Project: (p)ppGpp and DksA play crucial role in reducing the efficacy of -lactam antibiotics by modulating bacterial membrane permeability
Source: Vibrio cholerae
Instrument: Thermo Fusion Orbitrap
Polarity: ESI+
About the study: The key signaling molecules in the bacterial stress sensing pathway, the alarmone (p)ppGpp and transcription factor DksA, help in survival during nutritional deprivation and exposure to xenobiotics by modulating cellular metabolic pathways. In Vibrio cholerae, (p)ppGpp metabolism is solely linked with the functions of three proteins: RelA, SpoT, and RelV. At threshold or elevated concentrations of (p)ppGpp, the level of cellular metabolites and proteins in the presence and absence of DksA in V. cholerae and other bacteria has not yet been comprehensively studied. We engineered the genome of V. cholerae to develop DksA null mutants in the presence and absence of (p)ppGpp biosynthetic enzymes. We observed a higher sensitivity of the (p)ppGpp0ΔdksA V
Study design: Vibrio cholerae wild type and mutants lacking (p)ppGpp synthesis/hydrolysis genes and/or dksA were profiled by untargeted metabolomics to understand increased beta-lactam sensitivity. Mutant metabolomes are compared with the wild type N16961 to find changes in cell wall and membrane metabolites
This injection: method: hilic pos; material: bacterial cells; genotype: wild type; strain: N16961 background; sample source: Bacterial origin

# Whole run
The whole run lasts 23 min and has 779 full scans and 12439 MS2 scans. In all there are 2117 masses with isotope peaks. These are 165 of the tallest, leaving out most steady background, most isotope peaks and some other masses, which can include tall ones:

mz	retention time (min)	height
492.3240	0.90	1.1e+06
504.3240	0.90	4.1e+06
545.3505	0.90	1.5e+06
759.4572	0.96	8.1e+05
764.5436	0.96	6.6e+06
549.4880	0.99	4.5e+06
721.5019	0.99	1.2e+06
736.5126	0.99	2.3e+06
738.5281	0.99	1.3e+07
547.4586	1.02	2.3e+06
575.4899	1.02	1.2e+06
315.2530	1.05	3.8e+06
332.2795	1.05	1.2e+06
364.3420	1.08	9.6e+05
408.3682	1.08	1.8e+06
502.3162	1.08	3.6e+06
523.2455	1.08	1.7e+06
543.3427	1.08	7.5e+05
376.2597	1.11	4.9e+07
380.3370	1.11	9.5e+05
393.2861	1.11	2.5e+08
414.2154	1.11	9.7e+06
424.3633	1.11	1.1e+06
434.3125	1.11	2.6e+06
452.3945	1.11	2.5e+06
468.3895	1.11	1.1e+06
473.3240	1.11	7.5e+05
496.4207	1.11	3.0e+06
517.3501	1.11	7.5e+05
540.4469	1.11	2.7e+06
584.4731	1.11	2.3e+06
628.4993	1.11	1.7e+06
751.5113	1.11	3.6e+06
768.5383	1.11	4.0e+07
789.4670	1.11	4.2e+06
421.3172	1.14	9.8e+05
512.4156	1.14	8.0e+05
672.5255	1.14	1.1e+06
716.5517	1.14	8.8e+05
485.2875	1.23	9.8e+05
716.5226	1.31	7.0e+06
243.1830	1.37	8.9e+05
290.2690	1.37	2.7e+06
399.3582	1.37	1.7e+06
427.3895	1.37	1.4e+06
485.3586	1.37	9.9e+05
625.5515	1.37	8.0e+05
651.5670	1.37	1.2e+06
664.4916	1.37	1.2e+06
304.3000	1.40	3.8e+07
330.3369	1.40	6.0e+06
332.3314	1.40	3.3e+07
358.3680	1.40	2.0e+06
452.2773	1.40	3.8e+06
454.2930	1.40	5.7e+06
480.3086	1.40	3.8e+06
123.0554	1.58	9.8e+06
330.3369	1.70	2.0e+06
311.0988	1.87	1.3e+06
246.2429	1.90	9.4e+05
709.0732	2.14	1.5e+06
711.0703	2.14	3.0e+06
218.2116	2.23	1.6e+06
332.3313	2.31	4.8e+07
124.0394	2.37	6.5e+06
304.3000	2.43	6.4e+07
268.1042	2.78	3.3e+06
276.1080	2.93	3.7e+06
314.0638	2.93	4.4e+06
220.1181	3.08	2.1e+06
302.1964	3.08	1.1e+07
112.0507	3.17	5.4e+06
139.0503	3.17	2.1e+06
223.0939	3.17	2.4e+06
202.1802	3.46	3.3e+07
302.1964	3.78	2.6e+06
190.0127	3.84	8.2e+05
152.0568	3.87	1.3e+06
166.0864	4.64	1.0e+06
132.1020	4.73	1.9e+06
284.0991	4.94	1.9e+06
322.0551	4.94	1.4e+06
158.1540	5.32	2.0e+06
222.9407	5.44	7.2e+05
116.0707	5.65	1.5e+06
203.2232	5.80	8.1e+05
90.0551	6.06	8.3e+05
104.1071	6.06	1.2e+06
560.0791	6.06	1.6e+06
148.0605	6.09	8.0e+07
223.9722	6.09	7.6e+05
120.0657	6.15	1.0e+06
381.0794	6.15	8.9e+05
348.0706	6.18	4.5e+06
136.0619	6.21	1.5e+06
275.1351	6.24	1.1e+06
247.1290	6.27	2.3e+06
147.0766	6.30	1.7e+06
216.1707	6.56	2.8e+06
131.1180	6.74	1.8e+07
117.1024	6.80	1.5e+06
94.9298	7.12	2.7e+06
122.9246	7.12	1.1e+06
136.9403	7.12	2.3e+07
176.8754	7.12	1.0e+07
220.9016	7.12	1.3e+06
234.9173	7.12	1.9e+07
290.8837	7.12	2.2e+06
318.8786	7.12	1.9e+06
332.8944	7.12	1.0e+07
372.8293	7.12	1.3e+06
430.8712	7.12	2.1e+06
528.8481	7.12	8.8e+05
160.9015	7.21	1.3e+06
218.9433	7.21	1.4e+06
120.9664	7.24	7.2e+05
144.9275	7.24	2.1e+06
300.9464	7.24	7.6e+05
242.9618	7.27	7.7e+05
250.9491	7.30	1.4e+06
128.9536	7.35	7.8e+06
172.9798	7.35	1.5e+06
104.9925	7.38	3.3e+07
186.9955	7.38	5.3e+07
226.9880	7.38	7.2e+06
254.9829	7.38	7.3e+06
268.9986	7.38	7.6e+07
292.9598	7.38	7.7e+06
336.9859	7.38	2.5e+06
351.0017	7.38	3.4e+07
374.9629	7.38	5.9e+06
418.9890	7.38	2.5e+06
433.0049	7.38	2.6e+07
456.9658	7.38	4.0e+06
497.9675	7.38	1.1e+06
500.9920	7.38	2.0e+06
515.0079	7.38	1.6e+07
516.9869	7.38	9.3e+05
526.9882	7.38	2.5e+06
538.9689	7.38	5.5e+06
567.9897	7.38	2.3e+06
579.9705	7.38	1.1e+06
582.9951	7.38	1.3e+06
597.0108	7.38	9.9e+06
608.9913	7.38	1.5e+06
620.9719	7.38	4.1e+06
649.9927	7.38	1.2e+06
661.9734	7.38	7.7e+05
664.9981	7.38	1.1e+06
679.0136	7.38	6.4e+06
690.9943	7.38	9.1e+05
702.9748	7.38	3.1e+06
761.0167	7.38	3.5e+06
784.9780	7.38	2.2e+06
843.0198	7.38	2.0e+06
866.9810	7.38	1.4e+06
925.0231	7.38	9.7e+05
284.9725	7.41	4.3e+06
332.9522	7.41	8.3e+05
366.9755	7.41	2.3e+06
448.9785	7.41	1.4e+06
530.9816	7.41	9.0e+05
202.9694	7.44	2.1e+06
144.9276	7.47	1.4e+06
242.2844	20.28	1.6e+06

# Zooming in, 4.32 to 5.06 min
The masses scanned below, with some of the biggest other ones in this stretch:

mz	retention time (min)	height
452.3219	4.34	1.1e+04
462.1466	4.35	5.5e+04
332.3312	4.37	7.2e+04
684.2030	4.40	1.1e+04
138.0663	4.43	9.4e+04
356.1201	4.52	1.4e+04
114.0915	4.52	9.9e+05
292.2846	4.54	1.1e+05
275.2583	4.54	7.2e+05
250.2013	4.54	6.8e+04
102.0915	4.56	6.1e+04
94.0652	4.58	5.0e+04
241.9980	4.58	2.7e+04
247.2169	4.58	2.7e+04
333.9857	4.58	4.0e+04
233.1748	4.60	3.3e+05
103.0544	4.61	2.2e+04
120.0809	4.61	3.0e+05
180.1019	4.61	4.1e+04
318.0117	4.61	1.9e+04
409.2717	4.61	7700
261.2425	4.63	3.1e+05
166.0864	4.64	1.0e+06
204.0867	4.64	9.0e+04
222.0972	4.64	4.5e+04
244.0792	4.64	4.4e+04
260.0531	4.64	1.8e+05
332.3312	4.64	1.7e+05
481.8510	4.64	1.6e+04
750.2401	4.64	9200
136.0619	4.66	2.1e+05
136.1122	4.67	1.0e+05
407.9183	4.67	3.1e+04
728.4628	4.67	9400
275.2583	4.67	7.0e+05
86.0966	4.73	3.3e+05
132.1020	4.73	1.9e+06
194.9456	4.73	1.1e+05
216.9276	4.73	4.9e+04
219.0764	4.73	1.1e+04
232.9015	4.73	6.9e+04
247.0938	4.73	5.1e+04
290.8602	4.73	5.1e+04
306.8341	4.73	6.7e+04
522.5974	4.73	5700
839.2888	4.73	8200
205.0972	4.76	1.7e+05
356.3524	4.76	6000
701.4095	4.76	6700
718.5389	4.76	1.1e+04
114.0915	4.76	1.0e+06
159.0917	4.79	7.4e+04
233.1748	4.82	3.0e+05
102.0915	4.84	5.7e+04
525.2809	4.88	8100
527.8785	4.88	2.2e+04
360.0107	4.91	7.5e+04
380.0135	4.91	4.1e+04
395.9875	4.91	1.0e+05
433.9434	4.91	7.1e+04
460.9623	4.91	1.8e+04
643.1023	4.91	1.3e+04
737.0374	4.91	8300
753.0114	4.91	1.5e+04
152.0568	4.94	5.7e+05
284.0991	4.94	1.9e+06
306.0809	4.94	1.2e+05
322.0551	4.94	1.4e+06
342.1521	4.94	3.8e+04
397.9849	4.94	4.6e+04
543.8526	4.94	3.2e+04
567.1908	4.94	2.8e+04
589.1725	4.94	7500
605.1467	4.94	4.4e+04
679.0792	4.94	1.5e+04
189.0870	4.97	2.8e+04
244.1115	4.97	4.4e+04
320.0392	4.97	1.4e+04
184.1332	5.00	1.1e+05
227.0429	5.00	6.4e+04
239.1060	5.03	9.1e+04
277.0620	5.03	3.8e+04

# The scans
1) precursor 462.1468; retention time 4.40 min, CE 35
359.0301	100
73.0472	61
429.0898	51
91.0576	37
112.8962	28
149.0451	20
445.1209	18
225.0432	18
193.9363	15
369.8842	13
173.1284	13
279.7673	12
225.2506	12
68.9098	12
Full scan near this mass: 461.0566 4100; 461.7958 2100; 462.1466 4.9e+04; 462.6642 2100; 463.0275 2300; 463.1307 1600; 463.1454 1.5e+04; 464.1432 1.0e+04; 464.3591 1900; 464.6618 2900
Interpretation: Likely siloxane background ion. (p = 0.95)

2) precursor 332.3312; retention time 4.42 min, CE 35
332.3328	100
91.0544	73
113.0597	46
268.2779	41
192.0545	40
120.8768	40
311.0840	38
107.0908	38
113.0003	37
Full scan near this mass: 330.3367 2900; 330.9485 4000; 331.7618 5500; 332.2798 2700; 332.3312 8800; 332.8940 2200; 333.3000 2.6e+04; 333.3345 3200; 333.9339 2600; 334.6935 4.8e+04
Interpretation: Best ion formula, uncertain: C23H42N+. Much of the strong signal is not assigned to this ion. The spectrum may be mixed.

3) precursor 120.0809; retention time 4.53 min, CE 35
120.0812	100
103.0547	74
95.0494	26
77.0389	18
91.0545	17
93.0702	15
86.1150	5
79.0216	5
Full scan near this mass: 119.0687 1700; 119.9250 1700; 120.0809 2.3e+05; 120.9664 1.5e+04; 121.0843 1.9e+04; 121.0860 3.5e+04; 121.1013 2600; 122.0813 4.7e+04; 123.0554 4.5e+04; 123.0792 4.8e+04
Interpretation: The ion is C8H10N+. Possibly formed in the source. (p = 1.00)

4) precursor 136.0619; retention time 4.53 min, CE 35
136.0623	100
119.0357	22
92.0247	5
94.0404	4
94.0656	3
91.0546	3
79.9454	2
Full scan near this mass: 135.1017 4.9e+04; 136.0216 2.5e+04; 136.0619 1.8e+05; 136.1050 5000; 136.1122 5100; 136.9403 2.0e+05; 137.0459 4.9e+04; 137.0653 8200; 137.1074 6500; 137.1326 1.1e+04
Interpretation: Peaks explained: 119.0357 C5H3N4+, 94.0404 C4H4N3+, 92.0247 C4H2N3+. The ion is C5H6N5+. (p = 1.00) Class: Imidazopyrimidines.

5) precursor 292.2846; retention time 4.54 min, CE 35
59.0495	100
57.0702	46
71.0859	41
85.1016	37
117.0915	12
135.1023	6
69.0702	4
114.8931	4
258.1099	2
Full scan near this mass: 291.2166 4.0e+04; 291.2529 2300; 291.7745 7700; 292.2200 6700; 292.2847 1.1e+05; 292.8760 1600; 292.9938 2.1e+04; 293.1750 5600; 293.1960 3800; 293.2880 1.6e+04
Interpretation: Likely formula C16H34O3 ([M+NH4]+, ion C16H38NO3+). (p = 0.95)

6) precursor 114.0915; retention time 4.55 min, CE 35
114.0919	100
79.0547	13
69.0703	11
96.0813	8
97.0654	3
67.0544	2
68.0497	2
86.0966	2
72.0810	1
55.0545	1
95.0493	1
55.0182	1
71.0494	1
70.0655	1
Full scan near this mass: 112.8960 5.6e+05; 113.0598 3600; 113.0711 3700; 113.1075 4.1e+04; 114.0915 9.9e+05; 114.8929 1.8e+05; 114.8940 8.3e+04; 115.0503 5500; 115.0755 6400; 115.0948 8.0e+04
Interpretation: The ion is C6H12NO+. (p = 1.00)

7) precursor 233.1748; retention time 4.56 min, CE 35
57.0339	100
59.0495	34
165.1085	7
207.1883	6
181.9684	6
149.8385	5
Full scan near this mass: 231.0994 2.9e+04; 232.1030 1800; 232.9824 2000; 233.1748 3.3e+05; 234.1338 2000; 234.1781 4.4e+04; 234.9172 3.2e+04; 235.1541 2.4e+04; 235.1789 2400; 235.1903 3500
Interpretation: The ion is C12H25O4+. (p = 0.91).
Structure candidates, most likely first:
Tetrapropylene glycol, CC(O)COC(C)COC(C)COC(C)CO as [M+H-H2O]+ 0.05
CC=COCC(C)OCC(C)OCC(C)O as [M+H]+ 0.05
CC=COC(C)COCC(C)OCC(C)O as [M+H]+ (in silico) 0.05
3-[3-(3-prop-2-enoxypropoxy)propoxy]propan-1-ol, C=CCOCCCOCCCOCCCO as [M+H]+ 0.04
other 0.81

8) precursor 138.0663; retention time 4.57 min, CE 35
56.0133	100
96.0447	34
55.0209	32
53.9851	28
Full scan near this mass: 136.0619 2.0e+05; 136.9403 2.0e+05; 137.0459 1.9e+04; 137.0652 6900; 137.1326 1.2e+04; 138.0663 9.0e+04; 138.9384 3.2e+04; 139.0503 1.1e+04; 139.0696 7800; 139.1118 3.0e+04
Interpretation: Assigned product ions: 96.0447 C5H6NO+, 56.0133 C2H2NO+. The ion is C6H8N3O+. (p = 0.98).
Structure candidates for C6H7N3O [M+H]+, most likely first:
picolinohydrazide, NNC(=O)c1ccccn1 0.15
N-methyl-N-prop-2-ynyl-1,2,4-oxadiazol-5-amine, C#CCN(C)c1ncno1 0.03
other 0.82

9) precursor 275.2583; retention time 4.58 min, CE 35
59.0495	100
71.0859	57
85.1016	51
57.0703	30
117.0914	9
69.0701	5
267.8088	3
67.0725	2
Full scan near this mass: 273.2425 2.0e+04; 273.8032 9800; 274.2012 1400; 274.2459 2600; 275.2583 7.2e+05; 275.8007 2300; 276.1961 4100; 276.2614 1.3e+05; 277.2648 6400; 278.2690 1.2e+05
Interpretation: Fragment formulas: 85.1016 C6H13+, 71.0859 C5H11+, 59.0495 C3H7O+. Likely formula C16H34O3 ([M+H]+, ion C16H35O3+). (p = 0.99).
Structure candidates for C16H34O3 [M+H]+, most likely first:
1-(1-decoxypropan-2-yloxy)propan-2-ol, CCCCCCCCCCOCC(C)OCC(C)O 0.11
CC(C)CCCC(C)CCOCC(C)OCC(C)O (in silico) 0.08
other 0.81

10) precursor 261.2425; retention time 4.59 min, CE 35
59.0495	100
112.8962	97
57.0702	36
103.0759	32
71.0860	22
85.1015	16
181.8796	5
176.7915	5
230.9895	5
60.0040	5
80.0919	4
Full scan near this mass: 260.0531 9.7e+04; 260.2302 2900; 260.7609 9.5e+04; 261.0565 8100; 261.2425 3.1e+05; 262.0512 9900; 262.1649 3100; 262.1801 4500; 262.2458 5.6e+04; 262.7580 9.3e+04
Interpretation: Likely formula C15H32O3 ([M+H]+, ion C15H33O3+). (p = 0.96). Class: Organooxygen compounds.
Structure candidates for C15H32O3 [M+H]+, most likely first:
1-[2-(2-methoxyethoxy)ethoxy]decane, CCCCCCCCCCOCCOCCOC 0.45
other 0.55

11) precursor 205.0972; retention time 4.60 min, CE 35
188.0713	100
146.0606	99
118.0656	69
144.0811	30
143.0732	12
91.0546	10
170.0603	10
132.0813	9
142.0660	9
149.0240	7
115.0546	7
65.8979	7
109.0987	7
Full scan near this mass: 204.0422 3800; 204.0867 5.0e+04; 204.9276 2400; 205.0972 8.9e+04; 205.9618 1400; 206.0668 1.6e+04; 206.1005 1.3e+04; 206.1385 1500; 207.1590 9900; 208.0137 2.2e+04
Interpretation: The precursor loses H3N (ammonia) to 188.0713. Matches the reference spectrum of Tryptophan. Formula C11H12N2O2, ion [M+H]+, structure NC(Cc1c[nH]c2ccccc12)C(=O)O.

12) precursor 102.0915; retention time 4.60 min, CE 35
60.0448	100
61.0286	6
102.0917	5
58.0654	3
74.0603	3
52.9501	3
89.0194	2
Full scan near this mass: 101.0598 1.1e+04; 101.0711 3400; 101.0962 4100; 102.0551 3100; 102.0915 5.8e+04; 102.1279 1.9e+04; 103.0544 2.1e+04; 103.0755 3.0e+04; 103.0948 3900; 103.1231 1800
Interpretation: The ion is C5H12NO+. (p = 1.00)

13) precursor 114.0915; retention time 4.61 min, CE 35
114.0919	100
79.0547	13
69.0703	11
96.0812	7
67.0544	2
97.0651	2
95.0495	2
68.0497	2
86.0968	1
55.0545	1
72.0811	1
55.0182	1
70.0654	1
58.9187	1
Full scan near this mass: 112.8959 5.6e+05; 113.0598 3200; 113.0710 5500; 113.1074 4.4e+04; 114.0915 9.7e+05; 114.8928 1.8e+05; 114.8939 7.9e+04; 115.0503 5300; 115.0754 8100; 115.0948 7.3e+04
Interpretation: Fragment formulas: 96.0812 C6H10N+, 79.0547 C6H7+, 69.0703 C5H9+, 67.0544 C5H7+. The ion is C6H12NO+. (p = 1.00)

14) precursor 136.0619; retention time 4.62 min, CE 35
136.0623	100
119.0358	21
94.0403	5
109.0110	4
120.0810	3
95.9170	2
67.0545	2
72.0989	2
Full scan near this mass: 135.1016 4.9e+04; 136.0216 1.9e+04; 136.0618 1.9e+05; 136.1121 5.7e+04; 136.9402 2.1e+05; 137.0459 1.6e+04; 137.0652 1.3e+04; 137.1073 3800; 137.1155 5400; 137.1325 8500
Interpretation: The ion is C5H6N5+. (p = 1.00) Class: Imidazopyrimidines.

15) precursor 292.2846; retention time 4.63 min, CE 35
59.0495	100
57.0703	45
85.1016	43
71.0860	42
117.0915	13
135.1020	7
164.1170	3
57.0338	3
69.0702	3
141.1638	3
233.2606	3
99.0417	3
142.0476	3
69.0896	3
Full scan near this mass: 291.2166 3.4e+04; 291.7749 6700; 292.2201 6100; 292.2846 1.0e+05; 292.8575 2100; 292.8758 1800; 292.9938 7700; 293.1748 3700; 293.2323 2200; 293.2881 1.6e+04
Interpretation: Likely formula C16H34O3 ([M+NH4]+, ion C16H38NO3+). (p = 0.95)

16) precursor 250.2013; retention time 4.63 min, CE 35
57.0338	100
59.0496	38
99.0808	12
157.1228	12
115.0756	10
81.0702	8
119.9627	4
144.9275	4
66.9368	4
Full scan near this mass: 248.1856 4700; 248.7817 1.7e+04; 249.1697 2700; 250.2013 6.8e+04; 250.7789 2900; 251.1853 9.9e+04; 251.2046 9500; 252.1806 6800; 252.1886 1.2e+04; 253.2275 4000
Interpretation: Peaks explained: 99.0808 C6H11O+, 59.0496 C3H7O+, 57.0338 C3H5O+. Best ion formula, uncertain: C12H28NO4+. (p = 0.67)

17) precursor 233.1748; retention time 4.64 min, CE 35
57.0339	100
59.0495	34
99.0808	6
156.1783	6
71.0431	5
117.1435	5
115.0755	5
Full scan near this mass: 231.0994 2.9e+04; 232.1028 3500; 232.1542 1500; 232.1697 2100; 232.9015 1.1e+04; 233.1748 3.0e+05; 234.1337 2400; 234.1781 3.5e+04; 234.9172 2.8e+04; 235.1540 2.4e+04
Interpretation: The ion is C12H25O4+. (p = 0.99).
Structure candidates, most likely first:
C=CCOCC(C)OCC(C)OCC(C)O as [M+H]+ 0.15
Tetrapropylene glycol, CC(O)COC(C)COC(C)COC(C)CO as [M+H-H2O]+ 0.05
other 0.80

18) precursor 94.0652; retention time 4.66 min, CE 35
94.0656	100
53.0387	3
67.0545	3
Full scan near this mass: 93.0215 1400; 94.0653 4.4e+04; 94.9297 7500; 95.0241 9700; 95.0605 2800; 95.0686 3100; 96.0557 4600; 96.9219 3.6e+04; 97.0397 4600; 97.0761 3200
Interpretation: The ion is C6H8N+. (p = 1.00)

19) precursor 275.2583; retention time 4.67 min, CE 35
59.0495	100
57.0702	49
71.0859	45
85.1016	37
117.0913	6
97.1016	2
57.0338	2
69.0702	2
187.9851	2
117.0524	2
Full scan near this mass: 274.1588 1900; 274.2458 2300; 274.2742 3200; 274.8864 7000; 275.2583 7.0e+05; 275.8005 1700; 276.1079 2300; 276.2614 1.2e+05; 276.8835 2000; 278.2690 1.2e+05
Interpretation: Likely formula C16H34O3 ([M+H]+, ion C16H35O3+). (p = 0.99).
Structure candidates for C16H34O3 [M+H]+, most likely first:
1-(1-decoxypropan-2-yloxy)propan-2-ol, CCCCCCCCCCOCC(C)OCC(C)O 0.11
CC(C)CCCC(C)CCOCC(C)OCC(C)O (in silico) 0.08
other 0.81

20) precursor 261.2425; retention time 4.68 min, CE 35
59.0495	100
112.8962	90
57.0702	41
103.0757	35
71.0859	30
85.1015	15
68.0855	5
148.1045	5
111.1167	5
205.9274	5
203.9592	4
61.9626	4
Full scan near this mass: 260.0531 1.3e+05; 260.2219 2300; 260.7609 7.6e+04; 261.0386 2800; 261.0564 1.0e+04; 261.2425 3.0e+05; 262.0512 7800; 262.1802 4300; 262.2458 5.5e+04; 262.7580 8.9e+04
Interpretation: Likely formula C15H32O3 ([M+H]+, ion C15H33O3+). (p = 0.96). Class: Organooxygen compounds.
Structure candidates for C15H32O3 [M+H]+, most likely first:
1-[2-(2-methoxyethoxy)ethoxy]decane, CCCCCCCCCCOCCOCCOC 0.45
other 0.55

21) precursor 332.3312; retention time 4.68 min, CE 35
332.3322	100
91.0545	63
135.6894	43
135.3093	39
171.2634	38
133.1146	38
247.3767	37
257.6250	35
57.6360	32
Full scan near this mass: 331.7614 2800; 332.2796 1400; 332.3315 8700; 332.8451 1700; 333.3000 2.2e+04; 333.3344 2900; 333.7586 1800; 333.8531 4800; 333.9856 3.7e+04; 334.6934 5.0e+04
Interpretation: The ion is C23H42N+. This scan alone may not settle the call. Much of the strong signal is not assigned to this ion.

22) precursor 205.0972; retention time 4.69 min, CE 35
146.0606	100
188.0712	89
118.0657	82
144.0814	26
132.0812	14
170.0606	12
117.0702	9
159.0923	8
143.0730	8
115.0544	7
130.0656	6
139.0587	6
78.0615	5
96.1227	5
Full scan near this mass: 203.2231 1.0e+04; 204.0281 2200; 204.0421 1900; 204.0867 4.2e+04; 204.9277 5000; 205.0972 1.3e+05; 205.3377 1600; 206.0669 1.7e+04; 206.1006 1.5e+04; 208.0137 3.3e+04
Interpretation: Peaks explained: 188.0712 C11H10NO2+, 146.0606 C9H8NO+, 144.0814 C10H10N+, 118.0657 C8H8N+. Putatively Tryptophan (C11H12N2O2, [M+H]+): NC(Cc1c[nH]c2ccccc12)C(=O)O. Class: Organoheterocyclic compounds > Indoles and derivatives.

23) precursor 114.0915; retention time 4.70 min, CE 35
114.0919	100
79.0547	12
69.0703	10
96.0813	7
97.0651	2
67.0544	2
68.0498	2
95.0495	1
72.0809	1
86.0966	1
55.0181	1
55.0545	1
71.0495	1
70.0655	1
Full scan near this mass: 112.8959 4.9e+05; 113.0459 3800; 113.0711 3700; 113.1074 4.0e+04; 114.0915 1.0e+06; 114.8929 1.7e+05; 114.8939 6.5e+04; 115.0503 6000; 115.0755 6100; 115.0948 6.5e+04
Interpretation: The ion is C6H12NO+. (p = 1.00)

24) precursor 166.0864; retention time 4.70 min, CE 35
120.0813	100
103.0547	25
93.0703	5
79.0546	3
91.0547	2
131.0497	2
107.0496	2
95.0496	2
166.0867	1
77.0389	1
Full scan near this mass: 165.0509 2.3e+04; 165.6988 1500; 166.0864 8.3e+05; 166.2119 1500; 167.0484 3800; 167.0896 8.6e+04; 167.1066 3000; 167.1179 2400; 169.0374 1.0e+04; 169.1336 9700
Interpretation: [M+H]+, C9H11NO2, NC(Cc1ccccc1)C(=O)O, Phenylalanine [level 2]

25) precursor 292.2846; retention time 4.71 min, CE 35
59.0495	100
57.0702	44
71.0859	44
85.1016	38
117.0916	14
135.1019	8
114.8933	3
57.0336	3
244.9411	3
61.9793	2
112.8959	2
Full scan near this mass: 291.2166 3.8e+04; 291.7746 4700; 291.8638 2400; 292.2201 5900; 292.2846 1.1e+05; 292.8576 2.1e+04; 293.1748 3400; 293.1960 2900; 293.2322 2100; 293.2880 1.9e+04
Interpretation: Likely formula C16H34O3 ([M+NH4]+, ion C16H38NO3+). (p = 0.95)

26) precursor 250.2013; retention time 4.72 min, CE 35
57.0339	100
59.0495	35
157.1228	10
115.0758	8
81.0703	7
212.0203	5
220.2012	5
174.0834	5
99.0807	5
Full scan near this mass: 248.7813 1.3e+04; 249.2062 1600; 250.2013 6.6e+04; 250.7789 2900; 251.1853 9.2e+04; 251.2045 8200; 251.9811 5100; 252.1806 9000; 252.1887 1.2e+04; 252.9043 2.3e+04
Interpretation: Peaks explained: 157.1228 C9H17O2+, 115.0758 C6H11O2+, 99.0807 C6H11O+, 81.0703 C6H9+, 59.0495 C3H7O+, 57.0339 C3H5O+. Best ion formula, uncertain: C12H28NO4+. (p = 0.67)

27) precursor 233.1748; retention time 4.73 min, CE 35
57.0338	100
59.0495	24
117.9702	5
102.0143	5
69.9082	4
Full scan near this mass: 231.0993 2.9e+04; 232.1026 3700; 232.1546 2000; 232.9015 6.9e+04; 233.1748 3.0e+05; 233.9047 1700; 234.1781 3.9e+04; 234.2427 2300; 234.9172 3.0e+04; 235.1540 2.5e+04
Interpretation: The ion is C12H25O4+. (p = 0.97).
Structure candidates for C12H26O5 [M+H-H2O]+, most likely first:
Tetrapropylene glycol, CC(O)COC(C)COC(C)COC(C)CO 0.15
other 0.85

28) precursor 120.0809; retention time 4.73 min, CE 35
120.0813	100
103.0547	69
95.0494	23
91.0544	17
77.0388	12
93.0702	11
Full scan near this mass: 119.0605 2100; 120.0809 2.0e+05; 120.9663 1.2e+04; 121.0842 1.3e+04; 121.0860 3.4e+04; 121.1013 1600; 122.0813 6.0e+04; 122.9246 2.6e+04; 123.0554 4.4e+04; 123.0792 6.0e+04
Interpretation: Elutes with scan 24, which has this ion among its fragments, so it may be a piece broken off in the ion source. Without that clue: The ion is C8H10N+. Possibly formed in the source. (p = 1.00)

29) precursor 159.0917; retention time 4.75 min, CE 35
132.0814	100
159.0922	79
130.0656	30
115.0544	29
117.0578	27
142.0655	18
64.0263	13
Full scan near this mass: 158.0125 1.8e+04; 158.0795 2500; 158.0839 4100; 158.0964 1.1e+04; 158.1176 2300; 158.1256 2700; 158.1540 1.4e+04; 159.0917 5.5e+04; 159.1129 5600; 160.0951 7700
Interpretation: Assigned ions: 132.0814 C9H10N+, 130.0656 C9H8N+. Likely formula C10H10N2 ([M+H]+, ion C10H11N2+). (p = 0.80).
Structure candidates for C10H10N2 [M+H]+, most likely first:
1,2,3,4-tetrahydropyrrolo[2,3-b]indole, c1ccc2c3c([nH]c2c1)NCC3 0.15
other 0.85

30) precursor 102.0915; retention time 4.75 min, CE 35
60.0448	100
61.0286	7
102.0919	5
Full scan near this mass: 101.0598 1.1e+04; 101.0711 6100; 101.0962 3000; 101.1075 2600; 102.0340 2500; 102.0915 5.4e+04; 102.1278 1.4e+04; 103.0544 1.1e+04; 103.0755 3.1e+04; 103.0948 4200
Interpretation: The ion is C5H12NO+. (p = 1.00)

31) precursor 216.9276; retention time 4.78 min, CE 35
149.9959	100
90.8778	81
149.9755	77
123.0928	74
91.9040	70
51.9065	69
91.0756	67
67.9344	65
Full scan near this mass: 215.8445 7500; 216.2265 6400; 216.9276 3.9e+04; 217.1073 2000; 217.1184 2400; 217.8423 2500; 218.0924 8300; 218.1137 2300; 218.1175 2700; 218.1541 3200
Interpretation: Likely inorganic or metal-containing ion. (p = 0.65)

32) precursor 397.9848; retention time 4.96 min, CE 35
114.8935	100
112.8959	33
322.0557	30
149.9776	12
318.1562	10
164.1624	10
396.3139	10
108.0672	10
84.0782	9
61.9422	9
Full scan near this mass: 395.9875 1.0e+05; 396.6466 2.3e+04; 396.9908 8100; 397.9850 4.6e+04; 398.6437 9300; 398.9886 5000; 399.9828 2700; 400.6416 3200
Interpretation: Likely inorganic or metal-containing ion. (p = 0.80)

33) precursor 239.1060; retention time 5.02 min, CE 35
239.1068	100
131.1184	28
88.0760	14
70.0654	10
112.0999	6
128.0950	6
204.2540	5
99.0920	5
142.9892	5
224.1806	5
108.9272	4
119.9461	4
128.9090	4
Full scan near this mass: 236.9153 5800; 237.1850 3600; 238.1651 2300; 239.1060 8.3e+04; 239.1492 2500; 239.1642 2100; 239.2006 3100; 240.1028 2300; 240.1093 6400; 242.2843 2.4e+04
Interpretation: C8H18N2O4S, seen as [M+H]+; assigned to 4-(2-Hydroxyethyl)-1-piperazineethanesulfonic acid, O=S(=O)(O)CCN1CCN(CCO)CC1. (p = 0.91). Class: Diazinanes. This scan alone may not settle the call.
Structure candidates for C8H18N2O4S [M+H]+, most likely first:
4-(2-Hydroxyethyl)-1-piperazineethanesulfonic acid, O=S(=O)(O)CCN1CCN(CCO)CC1 0.91
other 0.09

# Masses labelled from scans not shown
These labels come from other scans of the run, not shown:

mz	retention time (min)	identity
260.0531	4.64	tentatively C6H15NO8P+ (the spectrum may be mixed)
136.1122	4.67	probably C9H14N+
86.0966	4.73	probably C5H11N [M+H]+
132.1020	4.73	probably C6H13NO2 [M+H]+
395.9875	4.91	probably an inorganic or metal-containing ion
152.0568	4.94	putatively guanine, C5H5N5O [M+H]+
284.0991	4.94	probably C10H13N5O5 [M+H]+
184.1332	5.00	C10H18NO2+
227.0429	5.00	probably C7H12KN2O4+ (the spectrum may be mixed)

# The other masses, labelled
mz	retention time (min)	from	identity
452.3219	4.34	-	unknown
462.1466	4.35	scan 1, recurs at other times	probably a siloxane background ion (perhaps background, or a peak's tail)
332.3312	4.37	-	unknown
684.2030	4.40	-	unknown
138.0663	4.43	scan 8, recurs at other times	C6H8N3O+ (perhaps background, or a peak's tail)
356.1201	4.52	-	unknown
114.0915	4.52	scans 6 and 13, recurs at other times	C6H12NO+ (perhaps background, or a peak's tail)
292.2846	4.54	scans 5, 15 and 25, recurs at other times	probably C16H34O3 [M+NH4]+ (perhaps background, or a peak's tail)
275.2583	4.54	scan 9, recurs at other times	probably C16H34O3 [M+H]+ (perhaps background, or a peak's tail)
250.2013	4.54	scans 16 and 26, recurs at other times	tentatively C12H28NO4+ (perhaps background, or a peak's tail)
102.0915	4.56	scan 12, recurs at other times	C5H12NO+ (perhaps background, or a peak's tail)
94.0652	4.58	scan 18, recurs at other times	C6H8N+ (perhaps background, or a peak's tail)
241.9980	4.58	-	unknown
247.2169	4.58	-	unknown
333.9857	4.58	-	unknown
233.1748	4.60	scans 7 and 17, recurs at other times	C12H25O4+ (perhaps background, or a peak's tail)
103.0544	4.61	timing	probably an in-source fragment of the molecule that gives 166.0864 (putatively Phenylalanine)
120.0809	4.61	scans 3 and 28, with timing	C8H10N+, probably an in-source fragment of the molecule that gives 166.0864 (putatively Phenylalanine)
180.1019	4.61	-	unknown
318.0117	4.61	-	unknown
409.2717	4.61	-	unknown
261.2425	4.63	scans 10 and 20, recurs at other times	probably C15H32O3 [M+H]+ (perhaps background, or a peak's tail)
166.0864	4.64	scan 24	putatively Phenylalanine, C9H11NO2 [M+H]+
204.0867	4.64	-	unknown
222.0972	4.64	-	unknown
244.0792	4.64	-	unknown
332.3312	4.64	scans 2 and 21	tentatively C23H42N+ (the spectrum may be mixed)
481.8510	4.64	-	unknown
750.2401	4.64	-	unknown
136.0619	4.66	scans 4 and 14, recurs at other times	C5H6N5+ (perhaps background, or a peak's tail)
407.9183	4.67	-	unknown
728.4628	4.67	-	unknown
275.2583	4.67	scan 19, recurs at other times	probably C16H34O3 [M+H]+ (perhaps background, or a peak's tail)
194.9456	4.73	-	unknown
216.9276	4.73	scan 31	probably an inorganic or metal-containing ion
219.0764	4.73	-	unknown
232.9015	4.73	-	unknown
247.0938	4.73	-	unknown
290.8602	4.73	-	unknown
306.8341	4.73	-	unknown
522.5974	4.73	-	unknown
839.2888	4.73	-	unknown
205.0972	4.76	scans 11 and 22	putatively Tryptophan, C11H12N2O2 [M+H]+
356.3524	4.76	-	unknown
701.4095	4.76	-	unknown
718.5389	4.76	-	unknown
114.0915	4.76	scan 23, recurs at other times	C6H12NO+ (perhaps background, or a peak's tail)
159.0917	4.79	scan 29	probably C10H10N2 [M+H]+
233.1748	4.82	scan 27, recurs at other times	C12H25O4+ (perhaps background, or a peak's tail)
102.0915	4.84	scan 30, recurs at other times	C5H12NO+ (perhaps background, or a peak's tail)
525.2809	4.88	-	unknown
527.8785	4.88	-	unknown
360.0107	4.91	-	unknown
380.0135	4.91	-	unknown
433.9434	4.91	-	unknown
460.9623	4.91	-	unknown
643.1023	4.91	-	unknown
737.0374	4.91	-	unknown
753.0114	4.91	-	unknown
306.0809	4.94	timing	probably [M+Na]+ of the molecule that gives 284.0991 (C10H13N5O5)
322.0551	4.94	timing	probably [M+K]+ of the molecule that gives 284.0991 (C10H13N5O5)
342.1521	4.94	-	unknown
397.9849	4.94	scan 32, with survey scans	probably an isotope peak of 395.9875
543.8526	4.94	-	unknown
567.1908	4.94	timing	probably [2M+H]+ of the molecule that gives 284.0991 (C10H13N5O5)
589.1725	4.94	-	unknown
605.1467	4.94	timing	probably [2M+K]+ of the molecule that gives 284.0991 (C10H13N5O5)
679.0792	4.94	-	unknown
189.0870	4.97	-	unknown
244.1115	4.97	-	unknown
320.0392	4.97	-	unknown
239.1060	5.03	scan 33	likely 4-(2-Hydroxyethyl)-1-piperazineethanesulfonic acid, C8H18N2O4S [M+H]+, usually a lab contaminant
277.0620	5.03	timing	probably [M+K]+ of the molecule that gives 239.1060 (C8H18N2O4S), usually a lab contaminant

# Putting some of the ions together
- At 4.64 min, 3 masses probably come from one molecule, putatively Phenylalanine (C9H11NO2): 166.0864 [M+H]+, 103.0544 fragment and 120.0809 fragment.
- At 4.94 min, 5 masses probably come from one molecule, C10H13N5O5: 284.0991 [M+H]+, 306.0809 [M+Na]+, 322.0551 [M+K]+, 567.1908 [2M+H]+ and 605.1467 [2M+K]+.
- At 5.03 min, 2 masses probably come from one molecule, likely 4-(2-Hydroxyethyl)-1-piperazineethanesulfonic acid (C8H18N2O4S), usually a lab contaminant: 239.1060 [M+H]+ and 277.0620 [M+K]+.